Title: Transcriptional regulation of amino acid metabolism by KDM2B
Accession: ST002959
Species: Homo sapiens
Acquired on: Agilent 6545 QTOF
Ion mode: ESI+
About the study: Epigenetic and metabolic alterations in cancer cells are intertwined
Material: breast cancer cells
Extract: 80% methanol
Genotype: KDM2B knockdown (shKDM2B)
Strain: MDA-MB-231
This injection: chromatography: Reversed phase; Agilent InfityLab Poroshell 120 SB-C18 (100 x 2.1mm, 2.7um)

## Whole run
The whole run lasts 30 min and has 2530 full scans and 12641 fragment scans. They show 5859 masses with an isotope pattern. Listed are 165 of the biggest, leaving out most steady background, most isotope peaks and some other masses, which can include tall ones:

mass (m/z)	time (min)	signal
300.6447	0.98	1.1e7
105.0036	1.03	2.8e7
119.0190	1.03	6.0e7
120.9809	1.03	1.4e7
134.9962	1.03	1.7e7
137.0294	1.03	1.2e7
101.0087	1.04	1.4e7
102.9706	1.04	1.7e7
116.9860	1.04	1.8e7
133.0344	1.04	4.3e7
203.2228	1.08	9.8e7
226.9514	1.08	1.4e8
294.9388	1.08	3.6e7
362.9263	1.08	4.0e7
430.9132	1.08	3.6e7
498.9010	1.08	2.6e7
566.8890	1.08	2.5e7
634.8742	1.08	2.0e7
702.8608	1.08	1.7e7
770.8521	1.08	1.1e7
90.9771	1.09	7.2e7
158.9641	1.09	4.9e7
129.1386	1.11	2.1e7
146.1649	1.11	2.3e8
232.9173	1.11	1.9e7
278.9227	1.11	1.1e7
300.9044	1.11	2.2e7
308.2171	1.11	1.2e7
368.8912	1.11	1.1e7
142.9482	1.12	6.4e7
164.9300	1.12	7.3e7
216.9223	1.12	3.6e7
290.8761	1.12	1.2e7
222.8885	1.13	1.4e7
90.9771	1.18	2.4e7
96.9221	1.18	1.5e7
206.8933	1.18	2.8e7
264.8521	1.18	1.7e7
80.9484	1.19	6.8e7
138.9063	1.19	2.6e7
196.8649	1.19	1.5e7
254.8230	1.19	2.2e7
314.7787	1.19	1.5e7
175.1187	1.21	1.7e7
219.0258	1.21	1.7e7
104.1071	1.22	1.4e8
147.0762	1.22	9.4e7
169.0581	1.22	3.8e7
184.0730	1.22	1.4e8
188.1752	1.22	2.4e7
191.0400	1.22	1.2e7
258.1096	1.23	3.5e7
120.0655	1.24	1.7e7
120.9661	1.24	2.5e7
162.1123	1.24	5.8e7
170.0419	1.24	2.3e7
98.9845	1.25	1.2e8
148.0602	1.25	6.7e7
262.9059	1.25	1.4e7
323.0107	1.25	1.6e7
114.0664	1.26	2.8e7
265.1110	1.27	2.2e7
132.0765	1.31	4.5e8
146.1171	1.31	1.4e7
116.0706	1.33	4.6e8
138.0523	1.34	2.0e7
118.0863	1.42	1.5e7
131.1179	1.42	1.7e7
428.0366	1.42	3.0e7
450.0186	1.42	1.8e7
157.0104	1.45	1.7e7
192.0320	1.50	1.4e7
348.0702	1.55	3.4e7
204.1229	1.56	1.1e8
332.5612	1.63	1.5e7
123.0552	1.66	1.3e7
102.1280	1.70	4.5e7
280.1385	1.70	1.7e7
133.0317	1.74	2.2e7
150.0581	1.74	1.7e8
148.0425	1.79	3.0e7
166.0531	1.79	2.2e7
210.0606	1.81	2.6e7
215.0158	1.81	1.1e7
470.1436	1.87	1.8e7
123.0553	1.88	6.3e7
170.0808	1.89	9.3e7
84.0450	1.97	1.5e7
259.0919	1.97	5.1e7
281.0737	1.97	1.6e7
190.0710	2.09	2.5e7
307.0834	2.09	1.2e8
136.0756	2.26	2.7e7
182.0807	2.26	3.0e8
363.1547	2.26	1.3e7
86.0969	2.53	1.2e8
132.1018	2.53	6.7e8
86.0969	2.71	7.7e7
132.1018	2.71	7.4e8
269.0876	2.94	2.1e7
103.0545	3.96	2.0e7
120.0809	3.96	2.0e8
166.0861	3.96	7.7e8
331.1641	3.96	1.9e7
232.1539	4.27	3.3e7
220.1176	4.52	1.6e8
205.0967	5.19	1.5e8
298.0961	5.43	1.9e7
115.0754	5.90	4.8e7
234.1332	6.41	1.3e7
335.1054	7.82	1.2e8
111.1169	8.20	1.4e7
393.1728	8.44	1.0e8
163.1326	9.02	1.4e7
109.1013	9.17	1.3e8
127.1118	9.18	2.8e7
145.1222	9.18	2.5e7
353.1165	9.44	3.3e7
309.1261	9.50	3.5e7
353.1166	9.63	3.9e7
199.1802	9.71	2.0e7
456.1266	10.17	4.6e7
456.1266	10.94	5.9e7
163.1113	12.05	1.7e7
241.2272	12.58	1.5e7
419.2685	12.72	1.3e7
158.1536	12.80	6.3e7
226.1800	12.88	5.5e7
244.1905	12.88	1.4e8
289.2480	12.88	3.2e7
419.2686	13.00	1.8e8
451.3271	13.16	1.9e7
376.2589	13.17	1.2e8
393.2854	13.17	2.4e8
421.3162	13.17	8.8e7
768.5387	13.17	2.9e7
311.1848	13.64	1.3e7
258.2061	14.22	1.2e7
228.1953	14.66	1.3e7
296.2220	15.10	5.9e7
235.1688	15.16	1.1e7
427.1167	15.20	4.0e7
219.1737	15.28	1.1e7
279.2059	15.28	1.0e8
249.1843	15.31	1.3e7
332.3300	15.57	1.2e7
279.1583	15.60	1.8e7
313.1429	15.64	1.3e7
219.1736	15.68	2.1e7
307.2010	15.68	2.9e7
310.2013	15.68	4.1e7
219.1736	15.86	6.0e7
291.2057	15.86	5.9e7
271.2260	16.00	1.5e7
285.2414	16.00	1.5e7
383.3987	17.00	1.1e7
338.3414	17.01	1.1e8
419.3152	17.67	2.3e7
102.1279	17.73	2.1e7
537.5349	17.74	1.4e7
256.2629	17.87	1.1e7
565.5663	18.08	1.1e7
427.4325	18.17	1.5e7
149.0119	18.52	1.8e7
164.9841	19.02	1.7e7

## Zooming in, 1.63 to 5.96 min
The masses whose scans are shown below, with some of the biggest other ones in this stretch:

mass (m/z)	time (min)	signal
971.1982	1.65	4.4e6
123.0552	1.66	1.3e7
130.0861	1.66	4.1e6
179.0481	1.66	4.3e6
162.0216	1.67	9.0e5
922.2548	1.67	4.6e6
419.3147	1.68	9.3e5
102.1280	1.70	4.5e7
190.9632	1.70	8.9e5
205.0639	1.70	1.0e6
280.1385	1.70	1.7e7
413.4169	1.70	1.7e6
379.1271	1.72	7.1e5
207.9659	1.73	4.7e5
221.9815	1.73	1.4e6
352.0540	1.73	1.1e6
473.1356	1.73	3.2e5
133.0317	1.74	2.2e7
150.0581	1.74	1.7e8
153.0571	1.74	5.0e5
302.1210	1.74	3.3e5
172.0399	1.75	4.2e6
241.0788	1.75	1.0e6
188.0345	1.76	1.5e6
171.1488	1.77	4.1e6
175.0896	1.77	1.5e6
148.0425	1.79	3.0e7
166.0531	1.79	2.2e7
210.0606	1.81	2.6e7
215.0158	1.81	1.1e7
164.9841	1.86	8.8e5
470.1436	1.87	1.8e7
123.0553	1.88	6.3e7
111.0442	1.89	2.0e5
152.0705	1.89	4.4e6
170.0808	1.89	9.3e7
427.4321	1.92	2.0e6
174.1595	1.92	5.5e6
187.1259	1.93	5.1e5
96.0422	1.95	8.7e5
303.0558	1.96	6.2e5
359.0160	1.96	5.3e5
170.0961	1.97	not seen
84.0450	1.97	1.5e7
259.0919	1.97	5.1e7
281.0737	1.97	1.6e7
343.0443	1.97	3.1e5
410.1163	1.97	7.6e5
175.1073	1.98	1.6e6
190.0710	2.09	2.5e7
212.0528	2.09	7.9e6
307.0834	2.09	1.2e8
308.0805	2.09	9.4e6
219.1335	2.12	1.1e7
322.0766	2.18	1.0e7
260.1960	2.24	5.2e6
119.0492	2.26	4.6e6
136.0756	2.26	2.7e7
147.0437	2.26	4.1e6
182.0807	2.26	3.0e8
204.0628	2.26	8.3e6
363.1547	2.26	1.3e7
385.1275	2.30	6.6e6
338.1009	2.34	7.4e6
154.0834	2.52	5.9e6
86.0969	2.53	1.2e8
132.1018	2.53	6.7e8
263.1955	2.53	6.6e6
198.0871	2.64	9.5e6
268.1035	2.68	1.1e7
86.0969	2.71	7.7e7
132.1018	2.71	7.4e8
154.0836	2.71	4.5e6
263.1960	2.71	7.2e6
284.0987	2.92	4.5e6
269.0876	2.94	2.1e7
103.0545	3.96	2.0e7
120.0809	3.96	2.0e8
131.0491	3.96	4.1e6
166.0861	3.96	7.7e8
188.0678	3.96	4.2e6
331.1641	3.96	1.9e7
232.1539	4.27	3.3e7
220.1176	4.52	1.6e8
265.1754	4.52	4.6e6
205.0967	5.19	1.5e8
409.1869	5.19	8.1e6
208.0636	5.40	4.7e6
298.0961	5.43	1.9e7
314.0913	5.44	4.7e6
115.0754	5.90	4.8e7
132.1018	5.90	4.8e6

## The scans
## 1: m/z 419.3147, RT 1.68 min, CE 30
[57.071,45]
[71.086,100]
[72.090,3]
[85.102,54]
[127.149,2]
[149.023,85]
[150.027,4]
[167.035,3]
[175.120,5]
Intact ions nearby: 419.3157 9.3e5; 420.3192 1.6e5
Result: Ion C26H43O4+, likely [M+H]+ of C26H42O4; structure open. This spectrum alone may not be enough to confirm it. (p = 0.71).
Peak formulas, by exact mass: 149.023 = C8H5O3+; 85.102 = C6H13+; 71.086 = C5H11+; 57.071 = C4H9+

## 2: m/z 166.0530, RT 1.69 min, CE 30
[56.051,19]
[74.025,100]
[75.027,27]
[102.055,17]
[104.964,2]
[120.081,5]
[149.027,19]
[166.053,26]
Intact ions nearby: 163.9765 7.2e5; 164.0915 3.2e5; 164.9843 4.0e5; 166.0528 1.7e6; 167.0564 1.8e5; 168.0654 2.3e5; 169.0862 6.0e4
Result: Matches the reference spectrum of Methionine sulfoxide. Formula C5H11NO3S, ion [M+H]+, structure C(=O)(O)C(N)CCS(C)=O. A positional isomer or stereoisomer could give the same spectrum.
Peak formulas, by exact mass: 166.053 = precursor; 149.027 = C5H9O3S+; 102.055 = C4H8NO2+; 74.025 = C2H4NO2+; 56.051 = C3H6N+

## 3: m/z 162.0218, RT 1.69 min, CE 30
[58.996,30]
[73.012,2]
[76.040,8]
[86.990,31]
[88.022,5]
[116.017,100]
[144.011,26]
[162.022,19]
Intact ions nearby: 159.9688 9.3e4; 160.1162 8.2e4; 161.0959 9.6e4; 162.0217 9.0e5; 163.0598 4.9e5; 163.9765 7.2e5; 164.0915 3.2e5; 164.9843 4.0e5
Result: Ion C5H8NO3S+, likely [M+H]+ of C5H7NO3S; structure open. (p = 0.86).
Peak formulas, by exact mass: 162.022 = precursor; 144.011 = C5H6NO2S+; 116.017 = C4H6NOS+; 88.022 = C3H6NS+; 86.990 = C3H3OS+; 76.040 = C2H6NO2+; 58.996 = C2H3S+
Candidates for C5H7NO3S [M+H]+, with the chance of each: 0.14 2-(thiirane-2-carbonylamino)acetic acid, O=C(O)CNC(=O)C1CS1; 0.05 2-(2-sulfanylidenepropanoylamino)acetic acid, CC(=S)C(=O)NCC(=O)O (in silico); 0.81 other

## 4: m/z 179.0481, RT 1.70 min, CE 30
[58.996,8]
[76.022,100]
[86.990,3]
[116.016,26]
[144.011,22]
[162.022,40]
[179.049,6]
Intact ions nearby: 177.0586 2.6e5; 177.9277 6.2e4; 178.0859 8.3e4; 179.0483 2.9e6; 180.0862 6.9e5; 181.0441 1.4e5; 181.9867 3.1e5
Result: C5H10N2O3S, seen as [M+H]+. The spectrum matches Cys-gly, C(N)(CS)C(O)=NCC(=O)O (MSI level 2). Isomers are not excluded.
Peak formulas, by exact mass: 179.049 = precursor; 162.022 = C5H8NO3S+; 144.011 = C5H6NO2S+; 116.016 = C4H6NOS+; 86.990 = C3H3OS+; 76.022 = C2H6NS+; 58.996 = C2H3S+

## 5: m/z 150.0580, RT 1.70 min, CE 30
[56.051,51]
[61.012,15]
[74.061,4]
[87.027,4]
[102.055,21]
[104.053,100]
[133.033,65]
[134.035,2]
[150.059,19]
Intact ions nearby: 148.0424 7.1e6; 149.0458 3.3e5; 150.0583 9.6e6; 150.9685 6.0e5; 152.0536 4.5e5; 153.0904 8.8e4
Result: [M+H]+ of Methionine (C5H11NO2S); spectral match. CSCCC(N)C(=O)O.
Peak formulas, by exact mass: 150.059 = precursor; 133.033 = C5H9O2S+; 104.053 = C4H10NS+; 102.055 = C4H8NO2+; 87.027 = C4H7S+; 74.061 = C3H8NO+; 61.012 = C2H5S+; 56.051 = C3H6N+

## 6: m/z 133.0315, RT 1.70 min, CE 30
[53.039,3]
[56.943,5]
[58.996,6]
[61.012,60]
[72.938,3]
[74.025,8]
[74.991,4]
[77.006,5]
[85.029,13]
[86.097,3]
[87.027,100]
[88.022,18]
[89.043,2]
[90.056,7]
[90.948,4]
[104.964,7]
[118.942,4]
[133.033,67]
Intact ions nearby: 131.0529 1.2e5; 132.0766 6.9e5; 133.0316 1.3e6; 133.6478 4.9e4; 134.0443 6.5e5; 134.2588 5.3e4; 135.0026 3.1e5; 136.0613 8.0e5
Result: Appears at about the same time as scan 5, and the two masses fit one molecule, C5H11NO2S, as [M+H]+ there and [M+H-NH3]+ here. So this ion is probably C5H9O2S+.
Peak formulas, by exact mass: 133.033 = precursor; 87.027 = C4H7S+; 85.029 = C4H5O2+; 77.006 = C2H5OS+; 74.991 = C2H3OS+; 61.012 = C2H5S+; 58.996 = C2H3S+

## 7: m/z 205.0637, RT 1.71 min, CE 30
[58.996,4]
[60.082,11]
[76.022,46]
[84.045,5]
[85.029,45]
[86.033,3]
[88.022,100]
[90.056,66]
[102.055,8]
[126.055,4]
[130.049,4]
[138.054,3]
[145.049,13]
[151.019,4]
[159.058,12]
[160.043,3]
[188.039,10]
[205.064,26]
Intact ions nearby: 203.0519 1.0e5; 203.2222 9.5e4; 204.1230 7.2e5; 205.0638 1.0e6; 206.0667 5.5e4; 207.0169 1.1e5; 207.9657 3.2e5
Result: Likely 2-(1,3-thiazolidine-4-carbonylamino)propanoic acid, CC(NC(=O)C1CSCN1)C(=O)O or a close isomer (C7H12N2O3S, [M+H]+). (p = 0.74).
Peak formulas, by exact mass: 205.064 = precursor; 188.039 = C7H10NO3S+; 159.058 = C6H11N2OS+; 151.019 = C3H7N2O3S+; 126.055 = C6H8NO2+; 102.055 = C4H8NO2+; 90.056 = C3H8NO2+; 88.022 = C3H6NS+; 85.029 = C4H5O2+; 84.045 = C4H6NO+; 76.022 = C2H6NS+; 60.082 = C3H10N+; 58.996 = C2H3S+

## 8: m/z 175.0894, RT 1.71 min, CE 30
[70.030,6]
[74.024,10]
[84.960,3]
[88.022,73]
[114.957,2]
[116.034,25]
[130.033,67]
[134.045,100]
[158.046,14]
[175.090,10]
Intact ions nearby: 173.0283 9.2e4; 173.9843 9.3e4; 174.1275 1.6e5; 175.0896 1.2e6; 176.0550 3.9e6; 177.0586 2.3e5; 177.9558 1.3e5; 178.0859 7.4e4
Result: Tentative composition C7H15N2OS+.

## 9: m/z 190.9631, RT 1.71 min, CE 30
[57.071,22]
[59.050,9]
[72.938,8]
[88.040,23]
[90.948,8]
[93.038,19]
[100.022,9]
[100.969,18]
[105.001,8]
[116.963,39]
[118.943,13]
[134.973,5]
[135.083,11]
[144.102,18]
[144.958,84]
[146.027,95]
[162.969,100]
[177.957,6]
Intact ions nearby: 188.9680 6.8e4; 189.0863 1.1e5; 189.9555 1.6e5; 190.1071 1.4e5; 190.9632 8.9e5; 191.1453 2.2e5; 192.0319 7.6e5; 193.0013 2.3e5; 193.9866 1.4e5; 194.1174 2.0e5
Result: Reads as iron adduct ion (FeC4H7O5+). (p = 0.97)

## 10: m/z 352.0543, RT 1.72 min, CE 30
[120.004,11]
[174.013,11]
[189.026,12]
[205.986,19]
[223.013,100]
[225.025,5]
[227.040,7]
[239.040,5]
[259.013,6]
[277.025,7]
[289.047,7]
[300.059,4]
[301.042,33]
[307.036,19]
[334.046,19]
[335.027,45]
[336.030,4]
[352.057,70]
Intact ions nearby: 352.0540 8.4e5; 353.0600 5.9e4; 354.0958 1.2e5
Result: Losses from the precursor: H2O to 334.046, CH3NO to 307.036, C5H7NO3 to 223.013.

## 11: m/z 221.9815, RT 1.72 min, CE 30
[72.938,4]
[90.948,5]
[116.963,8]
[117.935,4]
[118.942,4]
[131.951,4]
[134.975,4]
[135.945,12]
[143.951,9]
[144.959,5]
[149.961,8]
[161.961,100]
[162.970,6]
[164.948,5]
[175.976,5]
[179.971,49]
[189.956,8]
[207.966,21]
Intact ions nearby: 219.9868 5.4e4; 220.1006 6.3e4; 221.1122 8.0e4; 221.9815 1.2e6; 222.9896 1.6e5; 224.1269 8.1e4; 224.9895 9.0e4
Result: Reads as inorganic or metal-containing ion. (p = 0.80)

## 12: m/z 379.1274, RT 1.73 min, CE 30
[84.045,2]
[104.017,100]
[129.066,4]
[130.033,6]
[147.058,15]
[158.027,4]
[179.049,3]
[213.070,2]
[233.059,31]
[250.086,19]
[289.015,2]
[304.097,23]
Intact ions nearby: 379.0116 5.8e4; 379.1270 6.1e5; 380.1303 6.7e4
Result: Tentative composition C13H23N4O7S+. (p = 0.51).
Peak formulas, by exact mass: 304.097 = C11H18N3O5S+; 250.086 = C8H16N3O4S+; 233.059 = C8H13N2O4S+; 147.058 = C5H11N2OS+; 130.033 = C5H8NOS+; 129.066 = C5H9N2O2+; 104.017 = C3H6NOS+

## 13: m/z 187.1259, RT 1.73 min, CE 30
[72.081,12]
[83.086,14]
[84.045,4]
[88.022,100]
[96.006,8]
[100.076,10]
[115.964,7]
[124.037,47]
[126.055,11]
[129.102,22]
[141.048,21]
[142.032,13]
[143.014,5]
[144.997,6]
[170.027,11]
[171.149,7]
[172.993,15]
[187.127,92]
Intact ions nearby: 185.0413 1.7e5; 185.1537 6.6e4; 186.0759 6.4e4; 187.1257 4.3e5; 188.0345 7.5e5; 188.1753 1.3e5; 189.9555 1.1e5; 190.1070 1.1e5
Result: Tentative composition C9H19N2S+. This scan alone may not settle the call.

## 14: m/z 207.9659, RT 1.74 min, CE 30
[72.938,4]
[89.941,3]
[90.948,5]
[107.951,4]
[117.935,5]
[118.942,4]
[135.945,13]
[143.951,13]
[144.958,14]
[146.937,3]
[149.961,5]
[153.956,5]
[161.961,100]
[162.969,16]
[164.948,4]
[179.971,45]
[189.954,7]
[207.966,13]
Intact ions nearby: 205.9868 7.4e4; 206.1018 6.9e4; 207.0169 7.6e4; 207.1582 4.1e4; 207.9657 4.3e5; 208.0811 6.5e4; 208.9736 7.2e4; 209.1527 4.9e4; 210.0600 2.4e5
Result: Reads as inorganic or metal-containing ion. (p = 0.80)

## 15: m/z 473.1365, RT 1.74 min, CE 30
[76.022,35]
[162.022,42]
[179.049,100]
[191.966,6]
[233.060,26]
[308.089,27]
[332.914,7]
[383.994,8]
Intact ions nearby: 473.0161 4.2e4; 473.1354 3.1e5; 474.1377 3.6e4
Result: Candidate ion formulas, none certain: C23H25N2O7S+ 0.53. The first would be C23H24N2O7S as [M+H]+.

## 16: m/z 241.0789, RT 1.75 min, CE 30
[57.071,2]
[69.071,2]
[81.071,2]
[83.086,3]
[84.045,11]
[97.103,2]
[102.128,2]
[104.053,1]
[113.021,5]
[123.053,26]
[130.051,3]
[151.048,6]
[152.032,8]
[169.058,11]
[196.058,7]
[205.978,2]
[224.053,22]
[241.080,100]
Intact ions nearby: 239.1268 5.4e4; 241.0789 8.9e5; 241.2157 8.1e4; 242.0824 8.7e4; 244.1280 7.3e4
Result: [M+Na]+ of C8H14N2O5; best candidate, uncertain: N-lactoylglutamine, CC(O)C(=O)NC(CCC(N)=O)C(=O)O. (p = 0.66).
Peak formulas, by exact mass: 241.080 = precursor; 196.058 = C7H11NNaO4+; 152.032 = C5H7NNaO3+; 151.048 = C5H8N2NaO2+; 130.051 = C5H8NO3+; 123.053 = C4H8N2NaO+; 113.021 = C3H6NaO3+; 84.045 = C4H6NO+; 83.086 = C6H11+; 81.071 = C6H9+; 69.071 = C5H9+; 57.071 = C4H9+
Candidates for C8H14N2O5 [M+Na]+, with the chance of each: 0.66 N-lactoylglutamine, CC(O)C(=O)NC(CCC(N)=O)C(=O)O; 0.34 other

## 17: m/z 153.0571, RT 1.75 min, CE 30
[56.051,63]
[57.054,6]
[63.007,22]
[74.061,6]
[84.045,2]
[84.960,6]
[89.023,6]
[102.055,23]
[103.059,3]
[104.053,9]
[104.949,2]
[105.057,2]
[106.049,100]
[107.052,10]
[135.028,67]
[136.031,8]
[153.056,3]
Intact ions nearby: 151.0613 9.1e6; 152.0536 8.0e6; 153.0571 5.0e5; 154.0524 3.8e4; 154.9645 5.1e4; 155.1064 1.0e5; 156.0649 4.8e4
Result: Small ions: 74.061 C3H8NO+.

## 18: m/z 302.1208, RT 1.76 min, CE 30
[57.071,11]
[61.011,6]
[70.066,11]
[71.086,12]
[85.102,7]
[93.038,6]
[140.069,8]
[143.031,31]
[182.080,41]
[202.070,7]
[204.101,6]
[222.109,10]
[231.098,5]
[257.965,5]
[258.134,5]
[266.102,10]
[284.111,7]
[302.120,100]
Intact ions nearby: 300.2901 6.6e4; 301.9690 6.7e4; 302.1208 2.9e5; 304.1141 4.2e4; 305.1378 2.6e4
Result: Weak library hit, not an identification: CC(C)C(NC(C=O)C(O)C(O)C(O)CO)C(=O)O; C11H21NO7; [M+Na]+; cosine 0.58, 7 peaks. Losses from the precursor: H2O to 284.111, 2 H2O to 266.102, C6H10O5 to 140.069. Small ions: 85.102 C6H13+, 71.086 C5H11+.

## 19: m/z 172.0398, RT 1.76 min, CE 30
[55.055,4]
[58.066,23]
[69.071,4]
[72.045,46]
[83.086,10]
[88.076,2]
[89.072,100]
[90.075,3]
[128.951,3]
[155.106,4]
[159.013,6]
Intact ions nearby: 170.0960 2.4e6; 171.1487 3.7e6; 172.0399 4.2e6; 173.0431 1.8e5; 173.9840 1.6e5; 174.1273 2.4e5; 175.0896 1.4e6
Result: Appears at about the same time as scan 5, and together they fit one molecule, C5H11NO2S, as [M+H]+ there and [M+Na]+ here. The ion is then C5H11NNaO2S+.

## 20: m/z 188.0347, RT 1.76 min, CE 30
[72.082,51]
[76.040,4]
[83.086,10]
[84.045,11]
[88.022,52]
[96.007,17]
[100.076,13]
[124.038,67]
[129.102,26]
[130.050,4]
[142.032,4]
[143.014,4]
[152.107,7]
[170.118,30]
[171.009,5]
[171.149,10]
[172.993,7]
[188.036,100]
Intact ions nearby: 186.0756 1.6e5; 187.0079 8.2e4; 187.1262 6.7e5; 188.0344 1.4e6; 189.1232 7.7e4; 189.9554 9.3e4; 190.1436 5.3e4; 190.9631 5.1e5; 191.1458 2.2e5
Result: Elutes with scan 2, and the two masses fit one molecule, C5H11NO3S, as [M+H]+ there and [M+Na]+ here. [M+Na]+ of C5H11NO3S; best candidate, uncertain: Methionine sulfoxide, C[S+]([O-])CCC(N)C(=O)O. (p = 0.65).
Peak formulas, by exact mass: 188.036 = precursor; 171.009 = C5H8NaO3S+; 143.014 = C4H8NaO2S+; 130.050 = C5H8NO3+; 124.038 = C4H7NNaO2+; 100.076 = C5H10NO+; 96.007 = C2H3NNaO2+; 88.022 = C3H6NS+; 84.045 = C4H6NO+; 76.040 = C2H6NO2+; 72.082 = C4H10N+
Candidates for C5H11NO3S [M+Na]+, with the chance of each: 0.65 Methionine sulfoxide, C[S+]([O-])CCC(N)C(=O)O; 0.35 other

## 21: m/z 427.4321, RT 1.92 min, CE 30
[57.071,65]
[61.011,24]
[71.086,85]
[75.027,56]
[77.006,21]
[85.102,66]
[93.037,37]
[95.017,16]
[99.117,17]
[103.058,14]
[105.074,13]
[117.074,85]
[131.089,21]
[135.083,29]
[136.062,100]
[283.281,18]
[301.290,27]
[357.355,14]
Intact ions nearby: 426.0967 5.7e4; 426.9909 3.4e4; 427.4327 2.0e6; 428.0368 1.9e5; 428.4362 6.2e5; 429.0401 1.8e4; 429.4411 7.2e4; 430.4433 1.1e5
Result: Small ions: 136.062 C5H6N5+, 99.117 C7H15+, 85.102 C6H13+, 71.086 C5H11+. Possible markers: 136.062 (protonated adenine).

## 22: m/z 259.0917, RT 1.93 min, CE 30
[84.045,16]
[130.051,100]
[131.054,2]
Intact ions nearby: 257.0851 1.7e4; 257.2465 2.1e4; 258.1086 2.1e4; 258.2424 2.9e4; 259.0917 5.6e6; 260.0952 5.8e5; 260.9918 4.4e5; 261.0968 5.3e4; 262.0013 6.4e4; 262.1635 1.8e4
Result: Composition C10H15N2O6+; not identified further. (p = 1.00).
Peak formulas, by exact mass: 130.051 = C5H8NO3+; 84.045 = C4H6NO+

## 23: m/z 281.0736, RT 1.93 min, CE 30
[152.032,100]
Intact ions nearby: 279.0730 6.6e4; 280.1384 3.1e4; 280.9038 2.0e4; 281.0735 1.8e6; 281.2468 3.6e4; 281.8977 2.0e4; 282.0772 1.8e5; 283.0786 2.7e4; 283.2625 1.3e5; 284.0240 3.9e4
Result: Appears at about the same time as scan 22, and together they fit one molecule, C10H14N2O6, as [M+H]+ there and [M+Na]+ here. So this ion is probably C10H14N2NaO6+.
Peak formulas, by exact mass: 152.032 = C5H7NNaO3+

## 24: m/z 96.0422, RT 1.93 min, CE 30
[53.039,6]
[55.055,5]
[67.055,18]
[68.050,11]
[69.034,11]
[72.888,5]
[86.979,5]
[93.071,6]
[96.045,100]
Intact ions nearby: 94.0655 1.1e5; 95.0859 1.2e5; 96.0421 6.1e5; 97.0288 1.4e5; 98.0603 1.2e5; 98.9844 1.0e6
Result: Tentative composition C5H6NO+.

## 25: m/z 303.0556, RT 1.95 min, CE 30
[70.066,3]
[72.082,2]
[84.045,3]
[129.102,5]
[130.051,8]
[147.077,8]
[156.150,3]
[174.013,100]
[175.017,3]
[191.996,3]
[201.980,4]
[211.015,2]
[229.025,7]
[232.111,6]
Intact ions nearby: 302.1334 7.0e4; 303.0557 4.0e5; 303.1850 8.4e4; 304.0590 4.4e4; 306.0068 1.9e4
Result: Comes out with scan 22, and together they fit one molecule, C10H14N2O6, as [M+H]+ there and [M+2Na-H]+ here. Going by this scan only: Losses from the precursor: C5H7NO3 to 174.013.

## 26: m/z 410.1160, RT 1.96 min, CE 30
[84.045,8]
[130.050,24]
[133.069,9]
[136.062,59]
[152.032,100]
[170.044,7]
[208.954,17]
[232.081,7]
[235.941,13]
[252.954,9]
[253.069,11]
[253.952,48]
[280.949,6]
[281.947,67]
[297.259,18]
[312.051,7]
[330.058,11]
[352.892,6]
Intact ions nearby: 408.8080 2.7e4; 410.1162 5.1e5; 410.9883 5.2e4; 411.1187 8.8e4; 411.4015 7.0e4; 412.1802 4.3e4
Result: Small ions: 136.062 C5H6N5+. Possible markers: 136.062 (protonated adenine).

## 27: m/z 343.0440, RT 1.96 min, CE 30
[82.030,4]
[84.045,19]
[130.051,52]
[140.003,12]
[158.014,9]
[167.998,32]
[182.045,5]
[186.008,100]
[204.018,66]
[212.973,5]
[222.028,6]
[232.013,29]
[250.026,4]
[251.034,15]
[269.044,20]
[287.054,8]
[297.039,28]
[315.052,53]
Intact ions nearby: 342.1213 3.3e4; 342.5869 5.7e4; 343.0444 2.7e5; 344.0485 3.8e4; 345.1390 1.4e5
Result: Losses from the precursor: CO to 315.052, C2H2O3 to 269.044. Small ions: 130.051 C5H8NO3+, 84.045 C4H6NO+. Possible markers: 84.045 (glutamate or glutamine fragment).

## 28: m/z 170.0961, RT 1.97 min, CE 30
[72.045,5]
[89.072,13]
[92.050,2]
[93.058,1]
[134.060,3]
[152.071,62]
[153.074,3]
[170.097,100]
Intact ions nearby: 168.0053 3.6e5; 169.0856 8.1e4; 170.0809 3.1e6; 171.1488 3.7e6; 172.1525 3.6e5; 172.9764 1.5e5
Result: Composition C12H12N+; not identified further.

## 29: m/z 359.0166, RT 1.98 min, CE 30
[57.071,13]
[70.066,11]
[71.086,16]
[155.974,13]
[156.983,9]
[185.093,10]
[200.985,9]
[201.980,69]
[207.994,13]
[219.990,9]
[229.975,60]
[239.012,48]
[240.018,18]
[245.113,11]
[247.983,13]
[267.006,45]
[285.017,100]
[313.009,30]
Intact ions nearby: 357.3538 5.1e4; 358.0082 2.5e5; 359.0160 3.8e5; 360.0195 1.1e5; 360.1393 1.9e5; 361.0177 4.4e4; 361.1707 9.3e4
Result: Losses from the precursor: C5H7NO3 to 229.975. Small ions: 71.086 C5H11+.

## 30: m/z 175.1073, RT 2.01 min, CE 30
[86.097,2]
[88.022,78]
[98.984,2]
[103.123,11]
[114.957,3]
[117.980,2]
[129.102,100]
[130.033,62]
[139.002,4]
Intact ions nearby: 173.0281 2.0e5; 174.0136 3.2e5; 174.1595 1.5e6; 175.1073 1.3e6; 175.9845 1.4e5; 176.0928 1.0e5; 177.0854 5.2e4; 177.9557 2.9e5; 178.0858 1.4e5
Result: Composition C7H15N2O3+; not identified further. Some main peaks are unassigned, so the spectrum may be mixed.

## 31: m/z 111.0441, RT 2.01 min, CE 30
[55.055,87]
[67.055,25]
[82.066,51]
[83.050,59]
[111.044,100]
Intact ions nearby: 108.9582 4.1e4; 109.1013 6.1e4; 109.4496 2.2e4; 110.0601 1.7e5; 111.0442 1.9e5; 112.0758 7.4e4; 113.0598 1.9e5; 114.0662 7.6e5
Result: Ion C6H7O2+, likely [M+H]+ of C6H6O2; structure open. (p = 0.83).
Peak formulas, by exact mass: 111.044 = precursor; 83.050 = C5H7O+; 67.055 = C5H7+; 55.055 = C4H7+
Candidates for C6H6O2 [M+H]+, with the chance of each: 0.08 Hydroquinone, Oc1ccc(O)cc1; 0.08 Catechol, Oc1ccccc1O; 0.05 Resorcinol, Oc1cccc(O)c1; 0.79 other

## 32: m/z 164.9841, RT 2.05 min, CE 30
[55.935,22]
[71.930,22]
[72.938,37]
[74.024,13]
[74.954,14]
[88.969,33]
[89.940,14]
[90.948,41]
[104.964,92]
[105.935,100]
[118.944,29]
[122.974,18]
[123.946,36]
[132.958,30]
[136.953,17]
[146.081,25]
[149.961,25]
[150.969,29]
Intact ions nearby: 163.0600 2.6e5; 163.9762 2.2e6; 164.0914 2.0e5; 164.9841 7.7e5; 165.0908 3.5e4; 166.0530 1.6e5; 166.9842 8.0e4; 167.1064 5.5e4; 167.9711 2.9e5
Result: Reads as inorganic or metal-containing ion. (p = 0.80)

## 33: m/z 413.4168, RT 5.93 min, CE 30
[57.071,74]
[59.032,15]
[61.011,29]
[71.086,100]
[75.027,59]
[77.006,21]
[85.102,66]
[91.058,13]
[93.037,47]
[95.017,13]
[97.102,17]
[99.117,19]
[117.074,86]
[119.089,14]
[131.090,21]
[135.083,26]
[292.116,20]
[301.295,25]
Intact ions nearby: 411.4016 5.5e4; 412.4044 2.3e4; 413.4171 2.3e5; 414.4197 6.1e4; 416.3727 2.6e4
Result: Small ions: 99.117 C7H15+, 97.102 C7H13+, 85.102 C6H13+, 71.086 C5H11+.

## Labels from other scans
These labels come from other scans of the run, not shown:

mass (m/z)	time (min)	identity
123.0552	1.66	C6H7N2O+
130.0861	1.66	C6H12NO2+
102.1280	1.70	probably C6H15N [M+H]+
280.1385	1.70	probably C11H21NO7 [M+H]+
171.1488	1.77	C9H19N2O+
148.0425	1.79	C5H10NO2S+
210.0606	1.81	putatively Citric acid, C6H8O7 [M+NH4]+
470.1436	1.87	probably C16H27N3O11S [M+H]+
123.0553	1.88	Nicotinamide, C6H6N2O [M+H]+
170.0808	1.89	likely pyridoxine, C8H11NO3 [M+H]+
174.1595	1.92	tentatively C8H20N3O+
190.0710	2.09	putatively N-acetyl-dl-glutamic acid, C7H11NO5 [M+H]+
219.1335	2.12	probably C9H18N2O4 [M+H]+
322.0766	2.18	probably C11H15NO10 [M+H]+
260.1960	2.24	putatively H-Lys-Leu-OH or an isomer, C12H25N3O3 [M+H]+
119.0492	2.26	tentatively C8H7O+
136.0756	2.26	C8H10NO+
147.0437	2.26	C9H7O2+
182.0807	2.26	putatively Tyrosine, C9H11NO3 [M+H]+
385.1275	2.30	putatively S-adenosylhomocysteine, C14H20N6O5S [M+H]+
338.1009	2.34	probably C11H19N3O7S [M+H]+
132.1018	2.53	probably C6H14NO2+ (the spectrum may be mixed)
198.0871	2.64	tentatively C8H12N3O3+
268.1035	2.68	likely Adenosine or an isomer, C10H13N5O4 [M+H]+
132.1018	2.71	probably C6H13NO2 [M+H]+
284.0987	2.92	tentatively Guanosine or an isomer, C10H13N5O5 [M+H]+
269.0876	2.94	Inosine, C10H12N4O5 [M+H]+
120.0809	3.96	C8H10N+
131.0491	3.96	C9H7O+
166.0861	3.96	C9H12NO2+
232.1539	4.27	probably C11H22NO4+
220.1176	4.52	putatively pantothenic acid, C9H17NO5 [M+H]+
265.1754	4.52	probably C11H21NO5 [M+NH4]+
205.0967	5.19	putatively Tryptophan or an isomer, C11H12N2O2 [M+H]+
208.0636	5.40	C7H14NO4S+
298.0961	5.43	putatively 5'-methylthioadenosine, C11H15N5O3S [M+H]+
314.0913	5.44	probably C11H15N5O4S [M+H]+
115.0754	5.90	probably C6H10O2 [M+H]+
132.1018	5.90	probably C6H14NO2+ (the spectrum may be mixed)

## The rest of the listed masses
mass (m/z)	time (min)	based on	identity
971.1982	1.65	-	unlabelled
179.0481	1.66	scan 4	putatively Cys-gly, C5H10N2O3S [M+H]+
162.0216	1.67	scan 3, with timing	probably [M+H-NH3]+ of the molecule that gives 179.0481 (putatively Cys-gly)
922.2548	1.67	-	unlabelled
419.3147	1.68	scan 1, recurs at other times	probably C26H42O4 [M+H]+ (perhaps background, or a peak's tail)
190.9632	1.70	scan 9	probably an iron adduct ion
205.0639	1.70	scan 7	likely 2-(1,3-thiazolidine-4-carbonylamino)propanoic acid or an isomer, C7H12N2O3S [M+H]+
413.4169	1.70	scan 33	unlabelled
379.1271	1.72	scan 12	tentatively C13H23N4O7S+
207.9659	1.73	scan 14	probably an inorganic or metal-containing ion
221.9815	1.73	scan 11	probably an inorganic or metal-containing ion
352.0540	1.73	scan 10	unlabelled
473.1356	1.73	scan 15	unlabelled
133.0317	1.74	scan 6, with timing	probably [M+H-NH3]+ of the molecule that gives 150.0581 (putatively Methionine)
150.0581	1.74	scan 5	putatively Methionine, C5H11NO2S [M+H]+
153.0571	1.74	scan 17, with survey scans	probably an isotope peak of 150.0581
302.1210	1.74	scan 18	unlabelled
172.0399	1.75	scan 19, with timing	probably [M+Na]+ of the molecule that gives 150.0581 (putatively Methionine)
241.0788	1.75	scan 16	tentatively N-lactoylglutamine, C8H14N2O5 [M+Na]+
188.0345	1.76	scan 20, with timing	probably [M+Na]+ of the molecule that gives 166.0531 (putatively Methionine sulfoxide)
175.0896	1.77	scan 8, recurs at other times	tentatively C7H15N2OS+ (perhaps background, or a peak's tail)
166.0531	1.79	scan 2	putatively Methionine sulfoxide, C5H11NO3S [M+H]+
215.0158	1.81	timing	probably [M+Na]+ of the molecule that gives 210.0606 (putatively Citric acid)
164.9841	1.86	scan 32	probably an inorganic or metal-containing ion
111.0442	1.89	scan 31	probably C6H6O2 [M+H]+
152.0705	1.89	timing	probably [M+H-H2O]+ of the molecule that gives 170.0808 (likely pyridoxine)
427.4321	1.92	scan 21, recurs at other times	unlabelled (perhaps background, or a peak's tail)
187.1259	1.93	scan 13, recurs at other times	tentatively C9H19N2S+ (perhaps background, or a peak's tail)
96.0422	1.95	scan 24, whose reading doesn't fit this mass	unlabelled
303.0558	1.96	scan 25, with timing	probably [M+2Na-H]+ of the molecule that gives 259.0919 (C10H14N2O6)
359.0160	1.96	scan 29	unlabelled
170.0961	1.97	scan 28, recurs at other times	probably C12H12N+ (not in the survey scan, so doubtful) (perhaps background, or a peak's tail)
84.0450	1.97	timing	probably an in-source fragment of the molecule that gives 259.0919 (C10H14N2O6)
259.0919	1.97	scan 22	C10H15N2O6+, which with 281.0737, 303.0558 and 84.0450 fits [M+H]+ of C10H14N2O6
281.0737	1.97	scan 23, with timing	probably [M+Na]+ of the molecule that gives 259.0919 (C10H14N2O6)
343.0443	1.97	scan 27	unlabelled
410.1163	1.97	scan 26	unlabelled
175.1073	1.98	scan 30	probably C7H15N2O3+ (the spectrum may be mixed)
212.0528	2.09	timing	probably [M+Na]+ of the molecule that gives 190.0710 (putatively N-acetyl-dl-glutamic acid)
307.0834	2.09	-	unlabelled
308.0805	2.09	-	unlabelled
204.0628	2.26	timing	probably [M+Na]+ of the molecule that gives 182.0807 (putatively Tyrosine)
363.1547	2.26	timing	probably [2M+H]+ of the molecule that gives 182.0807 (putatively Tyrosine)
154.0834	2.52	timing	probably [M+Na]+ of the molecule that gives 132.1018 (C6H13NO2)
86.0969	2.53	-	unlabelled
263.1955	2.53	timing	probably [2M+H]+ of the molecule that gives 132.1018 (C6H13NO2)
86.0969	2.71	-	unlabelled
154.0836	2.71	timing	probably [M+Na]+ of the molecule that gives 132.1018 (C6H13NO2)
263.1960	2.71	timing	probably [2M+H]+ of the molecule that gives 132.1018 (C6H13NO2)
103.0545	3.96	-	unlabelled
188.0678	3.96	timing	probably [M+Na]+ of the molecule that gives 166.0861 (C9H11NO2)
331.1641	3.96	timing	probably [2M+H]+ of the molecule that gives 166.0861 (C9H11NO2)
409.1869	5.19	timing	probably [2M+H]+ of the molecule that gives 205.0967 (putatively Tryptophan or an isomer)

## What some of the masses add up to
- At 1.66 min, 2 masses probably come from one molecule, putatively Cys-gly (C5H10N2O3S): 179.0481 [M+H]+ and 162.0216 [M+H-NH3]+.
- At 1.74 min, 3 masses probably come from one molecule, putatively Methionine (C5H11NO2S): 150.0581 [M+H]+, 172.0399 [M+Na]+ and 133.0317 [M+H-NH3]+.
- At 1.79 min, 2 masses probably come from one molecule, putatively Methionine sulfoxide (C5H11NO3S): 166.0531 [M+H]+ and 188.0345 [M+Na]+.
- At 1.81 min, 2 masses probably come from one molecule, putatively Citric acid (C6H8O7): 210.0606 [M+NH4]+ and 215.0158 [M+Na]+.
- At 1.89 min, 2 masses probably come from one molecule, likely pyridoxine (C8H11NO3): 170.0808 [M+H]+ and 152.0705 [M+H-H2O]+.
- At 1.97 min, 4 masses probably come from one molecule, C10H14N2O6: 259.0919 [M+H]+, 281.0737 [M+Na]+, 303.0558 [M+2Na-H]+ and 84.0450 fragment.
- At 2.09 min, 2 masses probably come from one molecule, putatively N-acetyl-dl-glutamic acid (C7H11NO5): 190.0710 [M+H]+ and 212.0528 [M+Na]+.
- At 2.26 min, 3 masses probably come from one molecule, putatively Tyrosine (C9H11NO3): 182.0807 [M+H]+, 204.0628 [M+Na]+ and 363.1547 [2M+H]+.
- At 2.53 min, 3 masses probably come from one molecule, C6H13NO2: 132.1018 [M+H]+, 154.0834 [M+Na]+ and 263.1955 [2M+H]+.
- At 2.71 min, 3 masses probably come from one molecule, C6H13NO2: 132.1018 [M+H]+, 154.0836 [M+Na]+ and 263.1960 [2M+H]+.
- At 3.96 min, 3 masses probably come from one molecule, C9H11NO2: 166.0861 [M+H]+, 188.0678 [M+Na]+ and 331.1641 [2M+H]+.
- At 5.19 min, 2 masses probably come from one molecule, putatively Tryptophan or an isomer (C11H12N2O2): 205.0967 [M+H]+ and 409.1869 [2M+H]+.